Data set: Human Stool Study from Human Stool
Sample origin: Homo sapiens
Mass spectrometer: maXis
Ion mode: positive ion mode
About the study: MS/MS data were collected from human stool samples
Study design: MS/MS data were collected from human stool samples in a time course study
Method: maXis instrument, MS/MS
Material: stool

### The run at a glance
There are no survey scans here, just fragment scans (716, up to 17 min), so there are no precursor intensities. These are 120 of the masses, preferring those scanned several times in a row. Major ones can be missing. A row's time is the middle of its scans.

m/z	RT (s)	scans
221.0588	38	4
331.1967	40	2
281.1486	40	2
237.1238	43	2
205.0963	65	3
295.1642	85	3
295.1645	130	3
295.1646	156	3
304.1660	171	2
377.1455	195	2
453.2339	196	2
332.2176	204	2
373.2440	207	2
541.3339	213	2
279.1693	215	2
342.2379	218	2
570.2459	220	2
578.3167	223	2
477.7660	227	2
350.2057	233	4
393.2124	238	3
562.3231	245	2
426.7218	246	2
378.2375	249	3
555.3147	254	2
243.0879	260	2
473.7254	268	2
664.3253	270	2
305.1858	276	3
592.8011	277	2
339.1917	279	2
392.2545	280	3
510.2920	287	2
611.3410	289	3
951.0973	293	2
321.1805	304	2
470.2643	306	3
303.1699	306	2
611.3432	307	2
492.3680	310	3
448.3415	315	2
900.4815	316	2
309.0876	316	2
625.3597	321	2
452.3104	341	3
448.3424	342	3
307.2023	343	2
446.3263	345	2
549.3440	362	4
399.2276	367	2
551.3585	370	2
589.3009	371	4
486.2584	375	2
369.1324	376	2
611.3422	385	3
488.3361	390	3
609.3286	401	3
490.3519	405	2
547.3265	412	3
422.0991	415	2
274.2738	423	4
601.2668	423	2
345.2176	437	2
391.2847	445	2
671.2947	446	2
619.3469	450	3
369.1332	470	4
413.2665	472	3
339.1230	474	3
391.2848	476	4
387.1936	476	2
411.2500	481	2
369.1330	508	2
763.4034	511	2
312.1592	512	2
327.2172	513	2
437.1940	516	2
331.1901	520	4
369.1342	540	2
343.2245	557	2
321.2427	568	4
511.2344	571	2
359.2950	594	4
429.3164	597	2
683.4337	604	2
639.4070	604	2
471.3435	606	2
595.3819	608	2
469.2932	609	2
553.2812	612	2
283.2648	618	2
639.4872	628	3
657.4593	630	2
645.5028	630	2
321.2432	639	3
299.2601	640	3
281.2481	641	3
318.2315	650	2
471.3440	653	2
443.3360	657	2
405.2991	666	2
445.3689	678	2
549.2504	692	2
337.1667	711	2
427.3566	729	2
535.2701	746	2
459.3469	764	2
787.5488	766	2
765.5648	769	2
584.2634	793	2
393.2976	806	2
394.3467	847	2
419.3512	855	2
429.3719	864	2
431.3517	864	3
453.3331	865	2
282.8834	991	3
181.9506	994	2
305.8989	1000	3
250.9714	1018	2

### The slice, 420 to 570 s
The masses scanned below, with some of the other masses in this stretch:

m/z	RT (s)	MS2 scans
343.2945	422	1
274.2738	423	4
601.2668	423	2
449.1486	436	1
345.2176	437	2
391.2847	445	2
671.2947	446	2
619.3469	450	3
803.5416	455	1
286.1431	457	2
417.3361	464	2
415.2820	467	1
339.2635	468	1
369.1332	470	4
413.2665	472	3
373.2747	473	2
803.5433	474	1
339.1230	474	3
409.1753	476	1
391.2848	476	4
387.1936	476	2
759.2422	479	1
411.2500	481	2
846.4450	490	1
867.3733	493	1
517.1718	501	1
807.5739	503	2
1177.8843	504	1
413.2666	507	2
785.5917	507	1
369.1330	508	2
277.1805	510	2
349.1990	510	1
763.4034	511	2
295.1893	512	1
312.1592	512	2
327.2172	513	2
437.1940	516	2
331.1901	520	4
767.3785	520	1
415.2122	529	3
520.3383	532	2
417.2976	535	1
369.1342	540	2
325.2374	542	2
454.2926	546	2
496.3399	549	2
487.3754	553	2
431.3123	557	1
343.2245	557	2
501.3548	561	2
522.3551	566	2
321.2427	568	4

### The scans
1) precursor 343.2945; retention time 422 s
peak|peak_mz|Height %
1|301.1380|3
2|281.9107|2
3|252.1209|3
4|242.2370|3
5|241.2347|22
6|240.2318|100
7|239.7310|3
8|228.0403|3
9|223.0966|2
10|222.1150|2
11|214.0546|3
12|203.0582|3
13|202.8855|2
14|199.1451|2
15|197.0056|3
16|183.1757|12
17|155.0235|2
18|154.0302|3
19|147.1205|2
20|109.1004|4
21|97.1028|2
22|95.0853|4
The ion is C19H39N2O3+. Confidence 1.00. Likely class: Carboxylic acids and derivatives.
Peak formulas, by exact mass: 95.0853 C7H11+ | 183.1757 C12H23O+ | 240.2318 C15H30NO+

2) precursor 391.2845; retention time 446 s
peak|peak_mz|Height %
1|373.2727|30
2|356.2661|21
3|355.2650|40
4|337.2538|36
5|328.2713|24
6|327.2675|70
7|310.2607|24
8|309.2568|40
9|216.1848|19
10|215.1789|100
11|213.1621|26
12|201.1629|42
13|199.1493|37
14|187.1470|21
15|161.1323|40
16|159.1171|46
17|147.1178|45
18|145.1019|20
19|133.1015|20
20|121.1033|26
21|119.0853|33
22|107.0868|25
C24H38O4, seen as [M+H]+. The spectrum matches 12-Ketolithocholic acid, CC(CCC(=O)O)C1CCC2C3CCC4CC(O)CCC4(C)C3CC(=O)C12C (MSI level 2).
Peak formulas, by exact mass: 119.0853 C9H11+ | 133.1015 C10H13+ | 145.1019 C11H13+ | 147.1178 C11H15+ | 159.1171 C12H15+ | 161.1323 C12H17+ | 199.1493 C15H19+ | 201.1629 C15H21+ | 215.1789 C16H23+ | 309.2568 C23H33+ | 327.2675 C23H35O+ | 337.2538 C24H33O+ | 355.2650 C24H35O2+ | 373.2727 C24H37O3+

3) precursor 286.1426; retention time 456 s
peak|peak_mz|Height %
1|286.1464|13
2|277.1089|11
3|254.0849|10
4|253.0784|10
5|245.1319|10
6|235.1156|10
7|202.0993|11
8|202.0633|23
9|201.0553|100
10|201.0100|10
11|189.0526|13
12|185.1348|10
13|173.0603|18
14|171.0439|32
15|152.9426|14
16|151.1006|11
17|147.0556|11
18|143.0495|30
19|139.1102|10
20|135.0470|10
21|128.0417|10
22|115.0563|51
The ion is C17H20NO3+. Confidence 1.00.
Peak formulas, by exact mass: 143.0495 C10H7O+ | 171.0439 C11H7O2+ | 173.0603 C11H9O2+ | 201.0553 C12H9O3+ | 202.0633 C12H10O3+• | 202.0993 C13H14O2+• | 286.1464 C17H20NO3+ precursor

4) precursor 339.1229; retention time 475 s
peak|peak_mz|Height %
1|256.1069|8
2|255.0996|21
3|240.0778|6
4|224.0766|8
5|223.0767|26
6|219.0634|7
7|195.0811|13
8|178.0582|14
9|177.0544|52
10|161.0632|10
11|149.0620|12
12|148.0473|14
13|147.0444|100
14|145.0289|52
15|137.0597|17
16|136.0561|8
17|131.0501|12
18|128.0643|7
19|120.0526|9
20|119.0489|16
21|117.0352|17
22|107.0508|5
Demethoxycurcumin, COc1cc(C=CC(=O)CC(=O)C=Cc2ccc(O)cc2)ccc1O; C20H18O5, [M+H]+. No standard was run. Confidence 0.91. Likely class: Diarylheptanoids.
Peak formulas, by exact mass: 119.0489 C8H7O+ (piece *C=Cc1ccc(O)cc1) | 131.0501 C9H7O+ | 137.0597 C8H9O2+ | 145.0289 C9H5O2+ | 147.0444 C9H7O2+ coumaroyl acylium | 177.0544 C10H9O3+ feruloyl acylium | 195.0811 C14H11O+ | 223.0767 C15H11O2+
Candidates for C20H18O5 [M+H]+, with the chance of each: Demethoxycurcumin, COc1cc(C=CC(=O)CC(=O)C=Cc2ccc(O)cc2)ccc1O, p=0.91 | not listed, p=0.09

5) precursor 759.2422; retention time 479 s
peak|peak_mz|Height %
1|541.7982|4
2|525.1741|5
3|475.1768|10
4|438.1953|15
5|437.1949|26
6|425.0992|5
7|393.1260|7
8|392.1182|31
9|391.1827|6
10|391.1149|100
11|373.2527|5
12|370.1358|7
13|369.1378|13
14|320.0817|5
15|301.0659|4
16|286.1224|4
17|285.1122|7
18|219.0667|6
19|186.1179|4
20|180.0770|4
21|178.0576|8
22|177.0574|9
The ion is C42H40NaO12+. This scan alone may not settle the call. Confidence 0.93.
Peak formulas, by exact mass: 219.0667 C12H11O4+ | 285.1122 C17H17O4+ | 391.1149 C21H20NaO6+ | 425.0992 C24H18NaO6+ | 438.1953 C31H27NaO+•

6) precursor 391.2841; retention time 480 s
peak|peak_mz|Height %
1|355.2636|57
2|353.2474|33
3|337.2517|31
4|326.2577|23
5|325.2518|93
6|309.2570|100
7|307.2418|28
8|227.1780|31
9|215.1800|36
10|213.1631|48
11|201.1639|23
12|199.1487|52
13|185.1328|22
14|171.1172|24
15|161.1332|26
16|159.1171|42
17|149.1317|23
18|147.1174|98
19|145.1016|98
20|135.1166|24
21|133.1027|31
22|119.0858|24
C24H38O4, [M+H]+: 12-Ketolithocholic acid or an isomer (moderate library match). CC(CCC(=O)O)C1CCC2C3CCC4CC(O)CCC4(C)C3CC(=O)C12C.
Peak formulas, by exact mass: 119.0858 C9H11+ | 135.1166 C10H15+ | 145.1016 C11H13+ | 147.1174 C11H15+ | 149.1317 C11H17+ | 159.1171 C12H15+ | 161.1332 C12H17+ | 171.1172 C13H15+ | 185.1328 C14H17+ | 199.1487 C15H19+ | 201.1639 C15H21+ | 213.1631 C16H21+ | 215.1800 C16H23+ | 309.2570 C23H33+ | 337.2517 C24H33O+ | 355.2636 C24H35O2+

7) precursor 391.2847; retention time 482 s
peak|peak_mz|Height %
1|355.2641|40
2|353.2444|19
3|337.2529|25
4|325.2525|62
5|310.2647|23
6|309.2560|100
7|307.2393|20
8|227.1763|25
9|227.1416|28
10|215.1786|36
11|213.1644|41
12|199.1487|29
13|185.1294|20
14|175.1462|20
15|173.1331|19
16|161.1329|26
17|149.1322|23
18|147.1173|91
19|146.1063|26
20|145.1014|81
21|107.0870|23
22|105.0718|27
Tentatively 12-Ketolithocholic acid, CC(CCC(=O)O)C1CCC2C3CCC4CC(O)CCC4(C)C3CC(=O)C12C (C24H38O4, [M+H]+). Confidence 0.51. Likely class: Steroids and steroid derivatives.
Peak formulas, by exact mass: 145.1014 C11H13+ | 147.1173 C11H15+ | 149.1322 C11H17+ | 161.1329 C12H17+ | 173.1331 C13H17+ | 199.1487 C15H19+ | 213.1644 C16H21+ | 215.1786 C16H23+ | 310.2647 C23H34+• | 325.2525 C23H33O+ | 337.2529 C24H33O+ | 355.2641 C24H35O2+
Candidates for C24H38O4 [M+H]+, with the chance of each: 12-Ketolithocholic acid, CC(CCC(=O)O)C1CCC2C3CCC4CC(O)CCC4(C)C3CC(=O)C12C, p=0.51 | 7beta-Hydroxy-12-oxo-5beta-cholan-24-oic Acid, CC(CCC(=O)O)C1CCC2C3C(O)CC4CCCCC4(C)C3CC(=O)C12C, p=0.04 | not listed, p=0.45

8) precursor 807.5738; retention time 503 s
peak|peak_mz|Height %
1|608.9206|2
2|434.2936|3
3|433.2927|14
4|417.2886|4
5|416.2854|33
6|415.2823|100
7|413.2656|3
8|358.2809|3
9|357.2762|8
The ion is C48H80NaO8+. Confidence 1.00.
Peak formulas, by exact mass: 357.2762 C22H38NaO2+

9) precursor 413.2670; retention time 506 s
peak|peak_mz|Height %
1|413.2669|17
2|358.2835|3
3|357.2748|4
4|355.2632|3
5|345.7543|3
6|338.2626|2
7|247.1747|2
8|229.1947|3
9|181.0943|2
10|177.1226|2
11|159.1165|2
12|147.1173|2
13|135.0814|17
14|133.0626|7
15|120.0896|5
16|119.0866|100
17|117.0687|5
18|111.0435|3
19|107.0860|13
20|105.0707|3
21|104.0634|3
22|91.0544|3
Ion C24H38NaO4+, likely [M+Na]+ of C24H38O4; structure open. Confidence 0.75.
Peak formulas, by exact mass: 107.0860 C8H11+ | 119.0866 C9H11+ | 133.0626 C7H10NaO+ | 135.0814 C9H11O+ | 357.2748 C22H38NaO2+
Candidates for C24H38O4 [M+Na]+, with the chance of each: CC(CCC(=O)O)C1CCC2C3CC(=O)C4CC(O)CCC4(C)C3CCC12C, p=0.25 | 7alpha-hydroxy-3-oxo-5beta-cholan-24-oate, CC(CCC(=O)O)C1CCC2C3C(O)CC4CC(=O)CCC4(C)C3CCC12C, p=0.14 | 12alpha-hydroxy-3-oxo-5beta-cholan-24-oate, CC(CCC(=O)O)C1CCC2C3CCC4CC(=O)CCC4(C)C3CC(O)C12C, p=0.14 | not listed, p=0.47

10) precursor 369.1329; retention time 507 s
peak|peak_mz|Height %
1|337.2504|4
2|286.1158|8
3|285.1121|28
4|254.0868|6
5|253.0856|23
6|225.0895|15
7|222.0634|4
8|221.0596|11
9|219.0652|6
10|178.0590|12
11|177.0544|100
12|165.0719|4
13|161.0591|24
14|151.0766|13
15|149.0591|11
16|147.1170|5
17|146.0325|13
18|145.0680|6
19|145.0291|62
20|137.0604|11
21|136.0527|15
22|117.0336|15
[M+H]+ of C21H20O6. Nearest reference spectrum curcumin, c1cc(O)c(OC)cc1C=CC(=O)CC(=O)C=Cc1ccc(O)c(OC)c1; the fit is partial, so an isomer is as likely. The isomer COc1cc(C=CC(=O)C=C(O)C=Cc2ccc(O)c(OC)c2)ccc1O fits about as well.
Peak formulas, by exact mass: 117.0336 C8H5O+ | 136.0527 C8H8O2+• | 137.0604 C8H9O2+ | 145.0291 C9H5O2+ | 149.0591 C9H9O2+ | 151.0766 C9H11O2+ | 161.0591 C10H9O2+ | 177.0544 C10H9O3+ | 219.0652 C12H11O4+ | 221.0596 C15H9O2+ | 253.0856 C16H13O3+ | 285.1121 C17H17O4+

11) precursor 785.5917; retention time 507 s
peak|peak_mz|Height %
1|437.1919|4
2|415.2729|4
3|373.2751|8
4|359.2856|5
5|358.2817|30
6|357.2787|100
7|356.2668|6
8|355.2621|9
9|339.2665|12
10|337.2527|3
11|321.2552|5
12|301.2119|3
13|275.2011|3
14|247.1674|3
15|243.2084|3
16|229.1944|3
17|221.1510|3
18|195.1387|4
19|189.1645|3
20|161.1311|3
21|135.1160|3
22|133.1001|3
The ion is C48H81O8+. Confidence 1.00. Likely class: Steroids and steroid derivatives.
Peak formulas, by exact mass: 195.1387 C12H19O2+ | 339.2665 C24H35O+ | 355.2621 C24H35O2+ | 357.2787 C24H37O2+ | 373.2751 C24H37O3+

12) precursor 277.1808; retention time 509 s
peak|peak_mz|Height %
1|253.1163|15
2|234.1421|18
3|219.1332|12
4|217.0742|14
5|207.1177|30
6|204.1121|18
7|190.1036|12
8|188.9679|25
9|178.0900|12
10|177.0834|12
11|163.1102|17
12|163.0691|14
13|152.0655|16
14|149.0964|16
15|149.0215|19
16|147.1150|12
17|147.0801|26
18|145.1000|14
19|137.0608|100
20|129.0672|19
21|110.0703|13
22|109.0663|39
Ion formula probably C17H25O3+. This scan alone may not settle the call. Much of the strong signal is not assigned to this ion.

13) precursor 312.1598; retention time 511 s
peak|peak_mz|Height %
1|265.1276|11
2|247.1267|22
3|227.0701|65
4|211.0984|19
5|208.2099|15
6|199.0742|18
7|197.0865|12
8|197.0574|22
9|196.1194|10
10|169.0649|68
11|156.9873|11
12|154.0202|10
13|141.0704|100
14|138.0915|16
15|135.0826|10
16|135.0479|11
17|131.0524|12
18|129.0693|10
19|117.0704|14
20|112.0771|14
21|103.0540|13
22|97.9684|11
Likely Piperettine, O=C(C=CC=CC=Cc1ccc2c(c1)OCO2)N1CCCCC1 (C19H21NO3, [M+H]+). Confidence 0.73.
Peak formulas, by exact mass: 103.0540 C8H7+ | 117.0704 C9H9+ | 129.0693 C10H9+ | 138.0915 C8H12NO+ (piece *C=CC(=O)N1CCCCC1) | 141.0704 C11H9+ | 169.0649 C12H9O+ | 211.0984 C14H13NO+• | 227.0701 C14H11O3+ (piece *C(=O)C=CC=CC=Cc1ccc2c(c1)OCO2)
Candidates for C19H21NO3 [M+H]+, with the chance of each: Piperettine, O=C(C=CC=CC=Cc1ccc2c(c1)OCO2)N1CCCCC1, p=0.73 | not listed, p=0.27

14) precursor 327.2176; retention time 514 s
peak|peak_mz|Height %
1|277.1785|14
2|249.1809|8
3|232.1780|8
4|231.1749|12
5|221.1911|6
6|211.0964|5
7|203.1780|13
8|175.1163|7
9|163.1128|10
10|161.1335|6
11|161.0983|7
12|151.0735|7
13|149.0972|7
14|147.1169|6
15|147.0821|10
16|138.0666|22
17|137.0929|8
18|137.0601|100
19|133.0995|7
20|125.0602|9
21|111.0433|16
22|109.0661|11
Ion C18H31O5+, likely [M+H]+ of C18H30O5; structure open. This scan alone may not settle the call. Confidence 0.90.
Peak formulas, by exact mass: 111.0433 C6H7O2+ | 125.0602 C7H9O2+ | 137.0601 C8H9O2+ | 147.1169 C11H15+ | 149.0972 C10H13O+ | 161.1335 C12H17+ | 163.1128 C11H15O+ | 211.0964 C11H15O4+ | 221.1911 C15H25O+ | 231.1749 C16H23O+ | 277.1785 C17H25O3+
Candidates for C18H30O5 [M+H]+, with the chance of each: 11-(2-methoxy-3,4-dimethyl-5-oxofuran-2-yl)undecanoic acid, COC1(CCCCCCCCCCC(=O)O)OC(=O)C(C)=C1C, p=0.34 | COC(=O)CCCCCCCCCCC1(O)OC(=O)C(C)=C1C, p=0.09 | not listed, p=0.57

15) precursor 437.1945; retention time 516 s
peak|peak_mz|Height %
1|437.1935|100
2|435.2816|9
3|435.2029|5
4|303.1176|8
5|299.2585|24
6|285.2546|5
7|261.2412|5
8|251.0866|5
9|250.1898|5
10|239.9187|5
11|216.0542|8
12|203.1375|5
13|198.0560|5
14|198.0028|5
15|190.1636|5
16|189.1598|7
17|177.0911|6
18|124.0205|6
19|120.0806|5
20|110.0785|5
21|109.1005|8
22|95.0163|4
By mass alone: 120.0806 C8H10N+, 109.1005 C8H13+. Commonly read as 120.0806 (phenylalanine immonium), though other structures fit. No confident formula. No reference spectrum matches.

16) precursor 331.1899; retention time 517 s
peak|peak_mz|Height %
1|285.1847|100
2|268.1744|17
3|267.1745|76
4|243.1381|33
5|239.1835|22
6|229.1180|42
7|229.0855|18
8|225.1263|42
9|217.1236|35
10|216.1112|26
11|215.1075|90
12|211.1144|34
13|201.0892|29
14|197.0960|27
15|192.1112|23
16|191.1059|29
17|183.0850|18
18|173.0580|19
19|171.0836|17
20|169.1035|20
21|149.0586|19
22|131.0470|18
Tentatively Carnosol, CC(C)c1cc2c(c(O)c1O)C13CCCC(C)(C)C1CC2OC3=O (C20H26O4, [M+H]+). Confidence 0.61. Likely class: Prenol lipids.
Peak formulas, by exact mass: 191.1059 C12H15O2+ | 197.0960 C14H13O+ | 215.1075 C14H15O2+ | 217.1236 C14H17O2+ | 225.1263 C16H17O+ | 229.0855 C14H13O3+ | 243.1381 C16H19O2+ | 267.1745 C19H23O+ | 285.1847 C19H25O2+
Candidates for C20H26O4 [M+H]+, with the chance of each: Carnosol, CC(C)c1cc2c(c(O)c1O)C13CCCC(C)(C)C1CC2OC3=O, p=0.61 | CC(C)c1cc2c(c(O)c1O)C1C3CCC(C)(C)C1CC2OC3=O, p=0.05 | CC(C)c1cc(O)c2c(c1O)C1CC3C(C)(C)CCCC23C(=O)O1, p=0.04 | CC(C)C1=CC(=O)C2=C(CCC3C(C)(C)CCCC23C(=O)O)C1=O, p=0.03 | not listed, p=0.27

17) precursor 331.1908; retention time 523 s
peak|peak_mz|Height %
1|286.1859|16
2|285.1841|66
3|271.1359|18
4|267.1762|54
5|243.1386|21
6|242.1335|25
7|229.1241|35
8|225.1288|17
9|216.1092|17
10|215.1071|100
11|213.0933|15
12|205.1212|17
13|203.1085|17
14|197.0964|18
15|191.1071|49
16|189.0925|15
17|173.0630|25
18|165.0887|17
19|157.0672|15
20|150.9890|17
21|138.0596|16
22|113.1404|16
The ion is C20H27O4+. This scan alone may not settle the call.

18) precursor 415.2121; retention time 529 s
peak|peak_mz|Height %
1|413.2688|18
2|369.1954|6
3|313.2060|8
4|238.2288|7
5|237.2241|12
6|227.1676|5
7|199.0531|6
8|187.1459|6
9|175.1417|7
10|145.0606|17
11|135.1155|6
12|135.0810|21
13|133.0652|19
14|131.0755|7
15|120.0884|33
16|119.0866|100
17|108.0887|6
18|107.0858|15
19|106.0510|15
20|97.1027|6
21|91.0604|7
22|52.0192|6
Ion C24H31O6+, likely [M+H]+ of C24H30O6; structure open. Confidence 0.76.
Peak formulas, by exact mass: 107.0858 C8H11+ | 119.0866 C9H11+ | 133.0652 C9H9O+ | 135.0810 C9H11O+

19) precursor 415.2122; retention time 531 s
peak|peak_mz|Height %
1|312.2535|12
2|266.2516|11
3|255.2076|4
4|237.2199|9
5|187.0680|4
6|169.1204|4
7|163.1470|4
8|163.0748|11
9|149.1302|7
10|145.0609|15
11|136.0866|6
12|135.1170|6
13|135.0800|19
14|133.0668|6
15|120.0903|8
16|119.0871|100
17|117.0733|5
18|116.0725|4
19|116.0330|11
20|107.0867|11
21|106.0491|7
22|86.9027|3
Ion C24H31O6+, likely [M+H]+ of C24H30O6; structure open. Much of the strong signal is not assigned to this ion.

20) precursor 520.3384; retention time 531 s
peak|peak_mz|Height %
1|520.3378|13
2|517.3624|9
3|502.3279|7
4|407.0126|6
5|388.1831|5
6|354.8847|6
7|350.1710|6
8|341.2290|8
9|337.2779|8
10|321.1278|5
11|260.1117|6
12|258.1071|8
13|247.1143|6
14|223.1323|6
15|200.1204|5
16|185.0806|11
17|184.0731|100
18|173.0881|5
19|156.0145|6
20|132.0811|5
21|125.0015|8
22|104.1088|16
Tentatively the lipid LPC 18:2 (C26H50NO7P, [M+H]+). Confidence 0.57.
Peak formulas, by exact mass: 132.0811 C9H10N+ | 184.0731 C5H15NO4P+ | 185.0806 C9H13O4+ | 223.1323 C13H19O3+ | 350.1710 C15H29NO6P+ | 502.3279 C26H49NO6P+ | 520.3378 C26H51NO7P+ precursor

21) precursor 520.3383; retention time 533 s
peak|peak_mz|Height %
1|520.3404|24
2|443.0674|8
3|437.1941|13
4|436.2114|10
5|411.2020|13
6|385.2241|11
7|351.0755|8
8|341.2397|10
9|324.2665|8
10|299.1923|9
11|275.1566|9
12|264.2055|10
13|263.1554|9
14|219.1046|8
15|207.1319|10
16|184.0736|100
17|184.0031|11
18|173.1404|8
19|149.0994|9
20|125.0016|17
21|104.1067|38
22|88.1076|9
Fragments are those of a lysophosphatidylcholine. Mass fits LPC 18:2, C26H50NO7P, as [M+H]+.
Peak formulas, by exact mass: 104.1067 C5H14NO+ | 184.0736 C5H15NO4P+ | 324.2665 C16H39NO3P+ | 520.3404 C26H51NO7P+ precursor

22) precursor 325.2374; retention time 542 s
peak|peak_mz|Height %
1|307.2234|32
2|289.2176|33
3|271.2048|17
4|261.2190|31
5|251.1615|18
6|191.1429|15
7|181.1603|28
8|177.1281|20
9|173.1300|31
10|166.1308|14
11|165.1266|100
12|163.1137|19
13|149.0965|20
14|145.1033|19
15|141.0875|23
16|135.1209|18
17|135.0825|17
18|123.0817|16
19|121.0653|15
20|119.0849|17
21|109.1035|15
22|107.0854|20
The ion is C19H33O4+.

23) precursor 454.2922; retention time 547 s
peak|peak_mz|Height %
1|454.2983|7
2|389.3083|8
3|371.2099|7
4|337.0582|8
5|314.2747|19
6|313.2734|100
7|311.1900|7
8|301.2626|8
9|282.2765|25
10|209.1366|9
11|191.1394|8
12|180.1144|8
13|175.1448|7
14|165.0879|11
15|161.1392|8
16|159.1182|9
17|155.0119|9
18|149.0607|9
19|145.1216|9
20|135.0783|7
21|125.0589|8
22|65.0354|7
Fragments are those of a lysophosphatidylethanolamine. Mass fits LPE 16:0, C21H44NO7P, as [M+H]+.
Peak formulas, by exact mass: 125.0589 C7H9O2+ | 145.1216 C8H17O2+ | 149.0607 C9H9O2+ | 313.2734 C19H37O3+ | 454.2983 C21H45NO7P+ precursor

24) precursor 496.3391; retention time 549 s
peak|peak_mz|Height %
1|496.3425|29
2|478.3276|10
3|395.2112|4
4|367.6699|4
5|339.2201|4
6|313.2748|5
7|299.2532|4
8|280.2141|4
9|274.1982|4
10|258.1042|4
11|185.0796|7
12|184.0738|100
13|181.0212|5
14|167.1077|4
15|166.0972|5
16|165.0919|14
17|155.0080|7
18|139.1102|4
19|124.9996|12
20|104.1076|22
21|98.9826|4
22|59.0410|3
lysophosphatidylcholine; LPC 16:0; C24H50NO7P; [M+H]+.
Peak formulas, by exact mass: 104.1076 C5H14NO+ | 124.9996 C2H6O4P+ | 165.0919 C10H13O2+ | 167.1077 C10H15O2+ | 184.0738 C5H15NO4P+ | 313.2748 C19H37O3+ | 478.3276 C24H49NO6P+ | 496.3425 C24H51NO7P+ precursor

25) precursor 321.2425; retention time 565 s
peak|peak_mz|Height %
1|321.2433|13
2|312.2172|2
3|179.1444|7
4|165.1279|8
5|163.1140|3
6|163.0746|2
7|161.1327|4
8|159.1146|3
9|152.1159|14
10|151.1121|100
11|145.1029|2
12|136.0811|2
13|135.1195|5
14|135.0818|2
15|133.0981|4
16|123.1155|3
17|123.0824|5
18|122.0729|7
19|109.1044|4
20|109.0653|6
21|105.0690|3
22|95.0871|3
The ion is C20H33O3+. This scan alone may not settle the call. Confidence 0.96.
Peak formulas, by exact mass: 109.0653 C7H9O+ | 151.1121 C10H15O+ | 165.1279 C11H17O+ | 179.1444 C12H19O+ | 321.2433 C20H33O3+ precursor
Candidates for C20H32O3 [M+H]+, with the chance of each: 12,15-Epoxy-13,14-dimethyloctadeca-12,14,16-trienoic acid, CC=Cc1oc(CCCCCCCCCCC(=O)O)c(C)c1C, p=0.31 | CC1=CC(=O)CC2C1(C)CCC(C)C2(C)CCC(C)CC(=O)O, p=0.06 | 6-Oxocativic acid, CC1=CC(=O)C2C(C)(C)CCCC2(C)C1CCC(C)CC(=O)O, p=0.06 | not listed, p=0.57

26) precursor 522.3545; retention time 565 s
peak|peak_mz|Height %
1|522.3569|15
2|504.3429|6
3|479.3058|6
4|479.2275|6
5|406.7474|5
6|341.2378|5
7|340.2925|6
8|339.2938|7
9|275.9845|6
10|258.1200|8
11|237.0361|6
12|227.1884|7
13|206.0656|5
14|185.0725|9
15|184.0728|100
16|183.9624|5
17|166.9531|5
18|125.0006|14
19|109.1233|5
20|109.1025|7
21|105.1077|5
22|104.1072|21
LPC 18:1, C26H52NO7P, [M+H]+; lysophosphatidylcholine by its class-specific fragments. The chain is known only by its carbons and double bonds.
Peak formulas, by exact mass: 104.1072 C5H14NO+ | 125.0006 C2H6O4P+ | 184.0728 C5H15NO4P+ | 504.3429 C26H51NO6P+ | 522.3569 C26H53NO7P+ precursor

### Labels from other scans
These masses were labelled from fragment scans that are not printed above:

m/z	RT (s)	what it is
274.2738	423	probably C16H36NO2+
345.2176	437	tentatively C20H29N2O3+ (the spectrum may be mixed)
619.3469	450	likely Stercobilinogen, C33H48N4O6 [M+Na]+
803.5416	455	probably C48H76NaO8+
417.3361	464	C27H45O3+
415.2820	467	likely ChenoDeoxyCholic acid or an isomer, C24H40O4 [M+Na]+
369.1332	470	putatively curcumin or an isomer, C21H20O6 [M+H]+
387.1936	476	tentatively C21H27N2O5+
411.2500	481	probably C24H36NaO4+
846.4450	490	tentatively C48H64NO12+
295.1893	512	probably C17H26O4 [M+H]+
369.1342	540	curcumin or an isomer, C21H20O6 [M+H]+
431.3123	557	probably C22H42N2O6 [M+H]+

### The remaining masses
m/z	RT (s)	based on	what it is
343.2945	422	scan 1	C19H39N2O3+
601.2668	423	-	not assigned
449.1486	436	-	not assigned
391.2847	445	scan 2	putatively 12-Ketolithocholic acid, C24H38O4 [M+H]+
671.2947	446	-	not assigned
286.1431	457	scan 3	C17H20NO3+
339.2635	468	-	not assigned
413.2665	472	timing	probably [M+Na]+ of the molecule that gives 391.2848 (tentatively 12-Ketolithocholic acid or an isomer)
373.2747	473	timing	probably [M+H-H2O]+ of the molecule that gives 391.2848 (tentatively 12-Ketolithocholic acid or an isomer)
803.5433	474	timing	probably [2M+Na]+ of the molecule that gives 391.2848 (tentatively 12-Ketolithocholic acid or an isomer)
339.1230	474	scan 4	Demethoxycurcumin, C20H18O5 [M+H]+
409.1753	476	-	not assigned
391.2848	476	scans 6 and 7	tentatively 12-Ketolithocholic acid or an isomer, C24H38O4 [M+H]+
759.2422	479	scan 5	probably C42H40NaO12+
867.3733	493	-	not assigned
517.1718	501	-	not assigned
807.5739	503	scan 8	C48H80NaO8+
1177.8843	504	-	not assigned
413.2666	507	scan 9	probably C24H38O4 [M+Na]+
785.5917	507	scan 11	C48H81O8+
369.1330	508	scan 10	tentatively curcumin or an isomer, C21H20O6 [M+H]+
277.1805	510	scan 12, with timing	probably [M+H-H2O]+ of the molecule that gives 295.1893 (C17H26O4)
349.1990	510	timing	probably [M+Na]+ of the molecule that gives 327.2172 (C18H30O5)
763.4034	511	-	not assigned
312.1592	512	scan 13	likely Piperettine, C19H21NO3 [M+H]+
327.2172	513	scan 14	probably C18H30O5 [M+H]+
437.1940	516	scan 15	not assigned
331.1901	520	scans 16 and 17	tentatively Carnosol, C20H26O4 [M+H]+
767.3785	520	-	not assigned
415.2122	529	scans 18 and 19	probably C24H30O6 [M+H]+
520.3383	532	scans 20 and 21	LPC 18:2, C26H50NO7P [M+H]+
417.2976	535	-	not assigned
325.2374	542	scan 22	probably C19H33O4+
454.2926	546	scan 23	LPE 16:0, C21H44NO7P [M+H]+
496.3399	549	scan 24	LPC 16:0, C24H50NO7P [M+H]+
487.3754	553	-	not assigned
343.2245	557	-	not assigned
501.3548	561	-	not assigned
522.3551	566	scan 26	LPC 18:1, C26H52NO7P [M+H]+
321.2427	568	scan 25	probably C20H33O3+

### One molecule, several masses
- At 476 s, 4 masses probably come from one molecule, tentatively 12-Ketolithocholic acid or an isomer (C24H38O4): 391.2848 [M+H]+, 413.2665 [M+Na]+, 373.2747 [M+H-H2O]+ and 803.5433 [2M+Na]+.
- At 512 s, 2 masses probably come from one molecule, C17H26O4: 295.1893 [M+H]+ and 277.1805 [M+H-H2O]+.
- At 513 s, 2 masses probably come from one molecule, C18H30O5: 327.2172 [M+H]+ and 349.1990 [M+Na]+.